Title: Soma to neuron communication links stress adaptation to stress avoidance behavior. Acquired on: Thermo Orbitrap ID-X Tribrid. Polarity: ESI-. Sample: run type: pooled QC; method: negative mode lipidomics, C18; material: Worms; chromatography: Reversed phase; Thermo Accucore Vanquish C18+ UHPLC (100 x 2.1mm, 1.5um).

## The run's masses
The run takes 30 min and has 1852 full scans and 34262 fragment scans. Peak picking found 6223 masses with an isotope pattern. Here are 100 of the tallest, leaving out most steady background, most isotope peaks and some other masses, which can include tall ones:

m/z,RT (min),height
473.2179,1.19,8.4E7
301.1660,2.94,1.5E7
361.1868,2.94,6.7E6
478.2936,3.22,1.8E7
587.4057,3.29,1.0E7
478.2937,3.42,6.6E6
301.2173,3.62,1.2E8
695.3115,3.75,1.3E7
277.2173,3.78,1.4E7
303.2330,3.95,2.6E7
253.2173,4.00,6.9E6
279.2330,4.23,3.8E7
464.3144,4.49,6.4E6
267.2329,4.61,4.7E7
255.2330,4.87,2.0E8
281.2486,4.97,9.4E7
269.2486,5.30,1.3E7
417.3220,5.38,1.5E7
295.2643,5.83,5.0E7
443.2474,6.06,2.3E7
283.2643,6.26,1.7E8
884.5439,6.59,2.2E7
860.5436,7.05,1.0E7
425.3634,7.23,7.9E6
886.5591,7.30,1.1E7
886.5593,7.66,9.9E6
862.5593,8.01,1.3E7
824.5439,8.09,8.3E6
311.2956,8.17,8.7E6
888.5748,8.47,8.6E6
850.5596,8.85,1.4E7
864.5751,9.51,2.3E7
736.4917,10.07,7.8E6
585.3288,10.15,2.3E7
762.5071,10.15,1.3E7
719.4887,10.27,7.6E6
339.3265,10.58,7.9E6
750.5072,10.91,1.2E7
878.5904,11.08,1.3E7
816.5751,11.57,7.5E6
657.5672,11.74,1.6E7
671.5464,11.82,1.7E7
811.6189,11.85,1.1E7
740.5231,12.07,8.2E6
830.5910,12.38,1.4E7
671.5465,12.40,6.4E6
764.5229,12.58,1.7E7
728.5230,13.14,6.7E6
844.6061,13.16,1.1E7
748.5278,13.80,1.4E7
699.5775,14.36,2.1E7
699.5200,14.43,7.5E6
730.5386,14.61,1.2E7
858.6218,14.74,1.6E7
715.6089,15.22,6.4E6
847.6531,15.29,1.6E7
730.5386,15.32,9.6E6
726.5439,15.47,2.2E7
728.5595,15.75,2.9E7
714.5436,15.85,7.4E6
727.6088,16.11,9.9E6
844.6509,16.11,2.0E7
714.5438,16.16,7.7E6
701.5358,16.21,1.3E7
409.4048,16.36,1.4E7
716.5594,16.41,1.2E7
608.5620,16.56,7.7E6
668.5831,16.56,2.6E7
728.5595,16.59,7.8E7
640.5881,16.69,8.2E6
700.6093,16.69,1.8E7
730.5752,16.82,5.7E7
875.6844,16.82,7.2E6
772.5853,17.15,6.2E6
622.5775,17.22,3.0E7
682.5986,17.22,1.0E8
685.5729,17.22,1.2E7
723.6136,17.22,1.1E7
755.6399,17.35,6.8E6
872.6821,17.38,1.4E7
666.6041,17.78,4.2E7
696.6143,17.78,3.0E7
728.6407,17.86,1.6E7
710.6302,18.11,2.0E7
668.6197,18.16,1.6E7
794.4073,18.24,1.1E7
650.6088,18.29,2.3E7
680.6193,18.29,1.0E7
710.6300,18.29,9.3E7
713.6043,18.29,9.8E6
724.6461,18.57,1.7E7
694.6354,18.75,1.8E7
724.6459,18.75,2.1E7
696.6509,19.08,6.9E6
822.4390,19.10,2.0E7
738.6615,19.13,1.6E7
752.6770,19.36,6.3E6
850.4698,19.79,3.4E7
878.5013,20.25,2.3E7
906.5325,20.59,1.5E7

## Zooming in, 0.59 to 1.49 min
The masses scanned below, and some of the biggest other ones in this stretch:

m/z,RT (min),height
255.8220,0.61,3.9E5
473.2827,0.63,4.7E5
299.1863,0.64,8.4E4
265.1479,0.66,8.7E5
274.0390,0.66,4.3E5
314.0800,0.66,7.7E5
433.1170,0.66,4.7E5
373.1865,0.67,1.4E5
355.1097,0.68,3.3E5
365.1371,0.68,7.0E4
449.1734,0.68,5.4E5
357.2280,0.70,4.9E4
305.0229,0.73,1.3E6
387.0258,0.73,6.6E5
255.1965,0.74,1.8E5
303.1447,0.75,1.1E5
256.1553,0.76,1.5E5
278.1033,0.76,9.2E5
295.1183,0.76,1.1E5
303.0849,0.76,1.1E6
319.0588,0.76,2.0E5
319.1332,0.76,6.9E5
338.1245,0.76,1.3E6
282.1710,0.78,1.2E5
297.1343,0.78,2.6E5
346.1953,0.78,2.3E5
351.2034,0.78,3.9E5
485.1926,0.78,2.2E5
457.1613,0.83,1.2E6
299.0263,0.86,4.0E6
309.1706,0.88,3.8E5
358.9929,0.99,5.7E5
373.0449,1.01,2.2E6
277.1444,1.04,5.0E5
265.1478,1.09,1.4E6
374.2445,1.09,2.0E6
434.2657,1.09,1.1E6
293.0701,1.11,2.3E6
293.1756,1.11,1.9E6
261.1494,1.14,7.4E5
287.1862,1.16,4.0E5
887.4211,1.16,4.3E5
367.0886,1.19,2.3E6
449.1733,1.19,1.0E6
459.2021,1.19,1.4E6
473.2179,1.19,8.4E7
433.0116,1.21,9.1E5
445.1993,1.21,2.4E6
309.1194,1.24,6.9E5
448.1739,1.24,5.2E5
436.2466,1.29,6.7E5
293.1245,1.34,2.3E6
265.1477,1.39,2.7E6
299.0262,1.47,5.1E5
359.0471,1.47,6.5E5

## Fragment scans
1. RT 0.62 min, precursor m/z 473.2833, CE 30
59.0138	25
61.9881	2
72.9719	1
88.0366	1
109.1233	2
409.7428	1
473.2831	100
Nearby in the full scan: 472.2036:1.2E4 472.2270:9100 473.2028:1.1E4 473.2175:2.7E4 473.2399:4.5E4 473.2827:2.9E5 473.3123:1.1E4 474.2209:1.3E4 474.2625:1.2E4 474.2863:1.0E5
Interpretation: Ranked ion formulas (unconfirmed): C27H41N2O3S-, score 0.24. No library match.

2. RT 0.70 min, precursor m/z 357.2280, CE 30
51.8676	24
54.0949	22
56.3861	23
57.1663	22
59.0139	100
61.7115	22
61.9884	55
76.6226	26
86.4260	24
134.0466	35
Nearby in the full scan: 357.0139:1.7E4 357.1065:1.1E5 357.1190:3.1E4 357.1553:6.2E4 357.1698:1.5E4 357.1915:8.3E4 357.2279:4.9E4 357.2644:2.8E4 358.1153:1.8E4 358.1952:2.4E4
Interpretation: Best ion formula, uncertain: C19H33O6-. Much of the strong signal is not assigned to this ion. The spectrum may be mixed.

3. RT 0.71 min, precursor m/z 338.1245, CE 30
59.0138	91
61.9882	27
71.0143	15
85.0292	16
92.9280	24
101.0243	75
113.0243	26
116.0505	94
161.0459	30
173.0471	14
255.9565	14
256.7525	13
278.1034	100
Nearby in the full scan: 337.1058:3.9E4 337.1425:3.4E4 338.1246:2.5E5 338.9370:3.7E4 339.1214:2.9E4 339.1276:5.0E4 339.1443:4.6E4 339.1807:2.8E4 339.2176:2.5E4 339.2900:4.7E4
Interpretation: Composition C16H20NO7-; not identified further. (p = 0.96).
Peaks: 59.0138: C2H3O2- | 71.0143: C3H3O2- | 85.0292: C4H5O2- | 101.0243: C4H5O3- | 113.0243: C5H5O3- | 116.0505: C8H6N- | 161.0459: C6H9O5- loss of C10H11NO2 | 278.1034: C14H16NO5- loss of C2H4O2

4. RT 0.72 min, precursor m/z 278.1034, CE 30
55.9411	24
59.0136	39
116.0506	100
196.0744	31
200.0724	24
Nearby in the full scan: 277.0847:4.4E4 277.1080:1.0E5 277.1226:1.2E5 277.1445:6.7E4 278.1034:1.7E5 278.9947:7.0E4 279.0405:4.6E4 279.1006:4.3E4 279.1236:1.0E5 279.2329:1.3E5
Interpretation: Comes out with scan 3, which has this ion among its fragments, so it may be a piece broken off in the ion source. Without that clue: Best ion formula, uncertain: C14H16NO5-. (p = 0.85).
Peaks: 59.0136: C2H3O2- | 116.0506: C8H6N- loss of C6H10O5 | 196.0744: C10H12O4-• | 200.0724: C12H10NO2- loss of C2H6O3

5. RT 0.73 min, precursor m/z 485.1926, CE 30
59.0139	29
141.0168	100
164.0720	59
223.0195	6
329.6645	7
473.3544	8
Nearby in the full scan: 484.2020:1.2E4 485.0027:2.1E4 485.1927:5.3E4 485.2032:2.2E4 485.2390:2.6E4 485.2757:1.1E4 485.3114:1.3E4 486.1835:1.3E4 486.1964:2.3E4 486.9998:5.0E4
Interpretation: Ranked ion formulas (unconfirmed): C23H29ClF3N4O2-, score 0.99. If right, neutral C23H30ClF3N4O2, [M-H]-. If C23H29ClF3N4O2-: assigned product ions: 164.0720 C9H10NO2-, 141.0168 C4H4F3O2-, 59.0139 C2H3O2-. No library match. The spectrum may be mixed.

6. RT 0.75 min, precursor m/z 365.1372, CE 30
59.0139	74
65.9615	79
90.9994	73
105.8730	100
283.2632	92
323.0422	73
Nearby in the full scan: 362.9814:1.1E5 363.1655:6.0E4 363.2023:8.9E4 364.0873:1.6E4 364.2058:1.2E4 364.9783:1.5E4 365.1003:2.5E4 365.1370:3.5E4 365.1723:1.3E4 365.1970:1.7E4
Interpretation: Best ion formula, uncertain: C14H25N2O7S-. Another ion of the same compound would help confirm this. Much of the strong signal is not assigned to this ion. The spectrum may be mixed.

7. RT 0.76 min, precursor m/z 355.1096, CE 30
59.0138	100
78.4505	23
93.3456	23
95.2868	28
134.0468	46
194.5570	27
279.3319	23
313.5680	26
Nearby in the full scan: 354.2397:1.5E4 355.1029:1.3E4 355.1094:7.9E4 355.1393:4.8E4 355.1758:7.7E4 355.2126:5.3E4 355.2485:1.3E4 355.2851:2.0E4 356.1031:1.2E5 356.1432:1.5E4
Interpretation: Composition C13H24ClN2O5S-; not identified further. Another ion of the same compound would help confirm this. Much of the strong signal is not assigned to this ion. The spectrum may be mixed.

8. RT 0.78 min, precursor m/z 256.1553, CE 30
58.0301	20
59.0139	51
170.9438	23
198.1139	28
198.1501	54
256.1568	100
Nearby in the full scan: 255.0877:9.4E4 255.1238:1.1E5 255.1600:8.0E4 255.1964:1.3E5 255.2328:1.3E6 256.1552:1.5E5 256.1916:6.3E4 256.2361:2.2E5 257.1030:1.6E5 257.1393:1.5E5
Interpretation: Best ion formula, uncertain: C13H22NO4-. This scan alone may not settle the call. (p = 0.71) The spectrum may be mixed.
Peaks: 58.0301: C2H4NO- loss of C11H18O3 | 59.0139: C2H3O2- loss of C11H19NO2 | 198.1139: C10H16NO3- loss of C3H6O | 198.1501: C11H20NO2- loss of C2H2O2 | 256.1568: C13H22NO4- precursor

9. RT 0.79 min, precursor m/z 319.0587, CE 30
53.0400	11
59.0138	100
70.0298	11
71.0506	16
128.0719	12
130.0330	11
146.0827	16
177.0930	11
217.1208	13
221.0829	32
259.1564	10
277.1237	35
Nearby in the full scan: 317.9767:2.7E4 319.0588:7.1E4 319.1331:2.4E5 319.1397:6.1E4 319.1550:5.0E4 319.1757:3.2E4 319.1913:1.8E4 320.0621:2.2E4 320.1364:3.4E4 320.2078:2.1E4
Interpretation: Neutral losses: H3PO4 to 221.0829. Formula: undetermined. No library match. The spectrum may be mixed.

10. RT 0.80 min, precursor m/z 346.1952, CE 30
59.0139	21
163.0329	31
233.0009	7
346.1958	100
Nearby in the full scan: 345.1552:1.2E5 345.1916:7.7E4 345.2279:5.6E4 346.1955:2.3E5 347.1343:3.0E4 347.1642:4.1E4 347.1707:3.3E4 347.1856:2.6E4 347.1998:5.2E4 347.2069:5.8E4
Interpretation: Composition C17H29O7-; not identified further. The selected precursor is its M+1 isotope peak.

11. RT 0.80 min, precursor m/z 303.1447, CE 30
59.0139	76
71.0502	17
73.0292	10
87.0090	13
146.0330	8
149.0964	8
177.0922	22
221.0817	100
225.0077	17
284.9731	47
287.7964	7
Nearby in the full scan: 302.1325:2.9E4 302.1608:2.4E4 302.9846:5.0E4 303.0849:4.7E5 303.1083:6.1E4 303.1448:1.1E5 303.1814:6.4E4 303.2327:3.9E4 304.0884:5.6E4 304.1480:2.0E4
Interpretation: Composition C14H23O7-; not identified further. This scan alone may not settle the call. (p = 0.96) The spectrum may be mixed.
Peaks: 59.0139: C2H3O2- | 71.0502: C4H7O- | 73.0292: C3H5O2- | 87.0090: C3H3O3- | 149.0964: C10H13O- loss of C4H10O6 | 177.0922: C11H13O2- | 221.0817: C12H13O4-

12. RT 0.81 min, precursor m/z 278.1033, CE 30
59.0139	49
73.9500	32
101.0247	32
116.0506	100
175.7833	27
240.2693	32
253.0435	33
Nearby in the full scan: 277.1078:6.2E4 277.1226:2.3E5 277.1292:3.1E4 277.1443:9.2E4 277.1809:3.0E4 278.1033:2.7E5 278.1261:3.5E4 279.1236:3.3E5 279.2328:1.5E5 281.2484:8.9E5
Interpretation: Elutes with scan 3, which has this ion among its fragments, so it may be a piece broken off in the ion source. From this scan alone: Best ion formula, uncertain: C14H16NO5-. Another ion of the same compound would help confirm this. (p = 0.81).
Peaks: 59.0139: C2H3O2- | 101.0247: C4H5O3- loss of C10H11NO2 | 116.0506: C8H6N- loss of C6H10O5

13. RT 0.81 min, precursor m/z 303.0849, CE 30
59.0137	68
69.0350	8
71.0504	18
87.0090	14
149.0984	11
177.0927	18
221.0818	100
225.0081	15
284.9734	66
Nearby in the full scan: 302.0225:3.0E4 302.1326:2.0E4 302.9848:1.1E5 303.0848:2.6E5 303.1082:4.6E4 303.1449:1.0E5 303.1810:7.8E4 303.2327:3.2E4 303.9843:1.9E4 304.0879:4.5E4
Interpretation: Formula: undetermined. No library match. The spectrum may be mixed.

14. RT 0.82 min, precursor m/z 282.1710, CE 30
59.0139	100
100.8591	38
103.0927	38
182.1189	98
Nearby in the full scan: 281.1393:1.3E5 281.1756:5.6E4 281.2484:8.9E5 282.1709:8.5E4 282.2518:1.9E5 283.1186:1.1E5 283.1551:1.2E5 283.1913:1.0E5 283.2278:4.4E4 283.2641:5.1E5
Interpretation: Best ion formula, uncertain: C15H24NO4-. (p = 0.90) The spectrum may be mixed.
Peaks: 59.0139: C2H3O2- | 182.1189: C10H16NO2- loss of C5H8O2

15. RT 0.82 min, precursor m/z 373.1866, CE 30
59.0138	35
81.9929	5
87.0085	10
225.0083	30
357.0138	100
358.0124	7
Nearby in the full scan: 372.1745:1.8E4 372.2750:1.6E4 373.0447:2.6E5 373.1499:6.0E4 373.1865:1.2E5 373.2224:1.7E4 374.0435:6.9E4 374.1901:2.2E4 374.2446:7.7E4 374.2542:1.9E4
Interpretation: Best ion formula, uncertain: C18H29O8-. This scan alone may not settle the call. Much of the strong signal is not assigned to this ion. The spectrum may be mixed.

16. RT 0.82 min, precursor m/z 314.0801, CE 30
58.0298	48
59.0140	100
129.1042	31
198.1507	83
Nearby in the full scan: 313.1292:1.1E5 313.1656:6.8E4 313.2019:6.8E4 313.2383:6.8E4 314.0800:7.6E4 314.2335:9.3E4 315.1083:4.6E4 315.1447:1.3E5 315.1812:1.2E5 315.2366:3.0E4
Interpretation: Best ion formula, uncertain: C14H17ClNO5-. Another ion of the same compound would help confirm this. (p = 0.67) The spectrum may be mixed.
Peaks: 58.0298: C2H4NO- | 59.0140: C2H3O2-

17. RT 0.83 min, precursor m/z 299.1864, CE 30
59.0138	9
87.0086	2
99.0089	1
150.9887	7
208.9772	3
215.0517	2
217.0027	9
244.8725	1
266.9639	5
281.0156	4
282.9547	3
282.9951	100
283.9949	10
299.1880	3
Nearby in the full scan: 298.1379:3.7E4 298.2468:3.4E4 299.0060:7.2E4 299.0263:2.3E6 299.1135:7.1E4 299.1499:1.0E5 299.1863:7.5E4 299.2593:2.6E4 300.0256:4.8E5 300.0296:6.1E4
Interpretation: Best ion formula, uncertain: C16H27O5-. This scan alone may not settle the call. The spectrum may be mixed.

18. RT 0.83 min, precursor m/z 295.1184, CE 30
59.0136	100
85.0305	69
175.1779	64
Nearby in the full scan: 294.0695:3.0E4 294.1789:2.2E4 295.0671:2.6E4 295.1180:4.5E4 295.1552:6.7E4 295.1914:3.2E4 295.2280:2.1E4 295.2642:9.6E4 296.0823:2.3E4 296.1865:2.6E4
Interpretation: Composition C15H19O6-; not identified further. (p = 0.93).
Peaks: 59.0136: C2H3O2- | 85.0305: C4H5O2-

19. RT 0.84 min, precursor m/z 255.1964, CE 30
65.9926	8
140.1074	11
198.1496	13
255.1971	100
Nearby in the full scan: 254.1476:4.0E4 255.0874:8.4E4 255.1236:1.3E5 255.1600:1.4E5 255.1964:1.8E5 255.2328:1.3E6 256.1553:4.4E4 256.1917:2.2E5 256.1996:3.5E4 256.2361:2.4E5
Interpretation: Composition C15H27O3-; not identified further. This scan alone may not settle the call. The spectrum may be mixed.

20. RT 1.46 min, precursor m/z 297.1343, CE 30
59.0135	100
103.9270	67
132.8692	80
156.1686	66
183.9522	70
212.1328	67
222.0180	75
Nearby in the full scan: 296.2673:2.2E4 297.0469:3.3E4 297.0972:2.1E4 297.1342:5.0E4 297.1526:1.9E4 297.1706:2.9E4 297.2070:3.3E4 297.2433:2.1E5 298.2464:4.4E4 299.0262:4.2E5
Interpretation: Best ion formula, uncertain: C15H21O6-. This scan alone may not settle the call. The spectrum may be mixed.

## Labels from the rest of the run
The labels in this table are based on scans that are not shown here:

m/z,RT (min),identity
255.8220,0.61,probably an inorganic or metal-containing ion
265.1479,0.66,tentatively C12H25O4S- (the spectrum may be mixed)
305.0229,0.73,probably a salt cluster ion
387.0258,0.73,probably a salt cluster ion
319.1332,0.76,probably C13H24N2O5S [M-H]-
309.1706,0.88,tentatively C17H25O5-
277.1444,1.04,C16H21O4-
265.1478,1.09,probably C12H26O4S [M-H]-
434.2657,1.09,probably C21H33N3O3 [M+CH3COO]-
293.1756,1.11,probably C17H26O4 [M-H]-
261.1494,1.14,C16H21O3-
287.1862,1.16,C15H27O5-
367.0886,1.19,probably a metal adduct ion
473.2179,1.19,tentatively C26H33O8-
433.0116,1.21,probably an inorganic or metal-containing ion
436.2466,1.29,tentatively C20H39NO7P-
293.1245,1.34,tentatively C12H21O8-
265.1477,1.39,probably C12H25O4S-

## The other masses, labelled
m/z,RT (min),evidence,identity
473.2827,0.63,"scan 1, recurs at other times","unassigned (perhaps background, or a peak's tail)"
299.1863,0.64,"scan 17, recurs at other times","tentatively C16H27O5- (the spectrum may be mixed) (perhaps background, or a peak's tail)"
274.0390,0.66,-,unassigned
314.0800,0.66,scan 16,tentatively C14H17ClNO5- (the spectrum may be mixed)
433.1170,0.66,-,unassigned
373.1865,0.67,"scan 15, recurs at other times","tentatively C18H29O8- (the spectrum may be mixed) (perhaps background, or a peak's tail)"
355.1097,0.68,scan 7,probably C13H24ClN2O5S- (the spectrum may be mixed)
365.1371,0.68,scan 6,tentatively C14H25N2O7S- (the spectrum may be mixed)
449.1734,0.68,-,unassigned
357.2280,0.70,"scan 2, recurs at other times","tentatively C19H33O6- (the spectrum may be mixed) (perhaps background, or a peak's tail)"
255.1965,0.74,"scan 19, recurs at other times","probably C15H27O3- (the spectrum may be mixed) (perhaps background, or a peak's tail)"
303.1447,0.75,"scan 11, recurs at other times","probably C14H23O7- (the spectrum may be mixed) (perhaps background, or a peak's tail)"
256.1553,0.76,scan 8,tentatively C13H22NO4- (the spectrum may be mixed)
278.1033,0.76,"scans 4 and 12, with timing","C14H16NO5-, probably an in-source fragment of the molecule that gives 338.1245 (C16H20NO7-)"
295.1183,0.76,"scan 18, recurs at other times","C15H19O6- (perhaps background, or a peak's tail)"
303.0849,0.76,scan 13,unassigned
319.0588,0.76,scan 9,unassigned
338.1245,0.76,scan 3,C16H20NO7-
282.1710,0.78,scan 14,tentatively C15H24NO4- (the spectrum may be mixed)
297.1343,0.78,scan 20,tentatively C15H21O6- (the spectrum may be mixed)
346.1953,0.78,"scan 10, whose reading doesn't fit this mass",unassigned
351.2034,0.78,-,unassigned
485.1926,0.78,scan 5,unassigned
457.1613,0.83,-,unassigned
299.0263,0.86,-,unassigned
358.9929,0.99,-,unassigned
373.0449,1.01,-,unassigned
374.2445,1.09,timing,probably [M-H]- of the molecule that gives 434.2657 (C21H33N3O3)
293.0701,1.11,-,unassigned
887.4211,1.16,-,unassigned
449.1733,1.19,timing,probably [M+Cl]- of the molecule that gives 473.2179 (tentatively C24H30O6)
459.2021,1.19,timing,probably [M+HCOO]- of the molecule that gives 473.2179 (tentatively C24H30O6)
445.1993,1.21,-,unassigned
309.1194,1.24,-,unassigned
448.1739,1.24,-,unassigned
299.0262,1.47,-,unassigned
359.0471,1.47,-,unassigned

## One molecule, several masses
- At 1.09 min, 2 masses probably come from one molecule, C21H33N3O3: 434.2657 [M+CH3COO]- and 374.2445 [M-H]-.
- At 1.19 min, 3 masses probably come from one molecule, C24H30O6: 473.2179 [M+CH3COO]-, 459.2021 [M+HCOO]- and 449.1733 [M+Cl]-.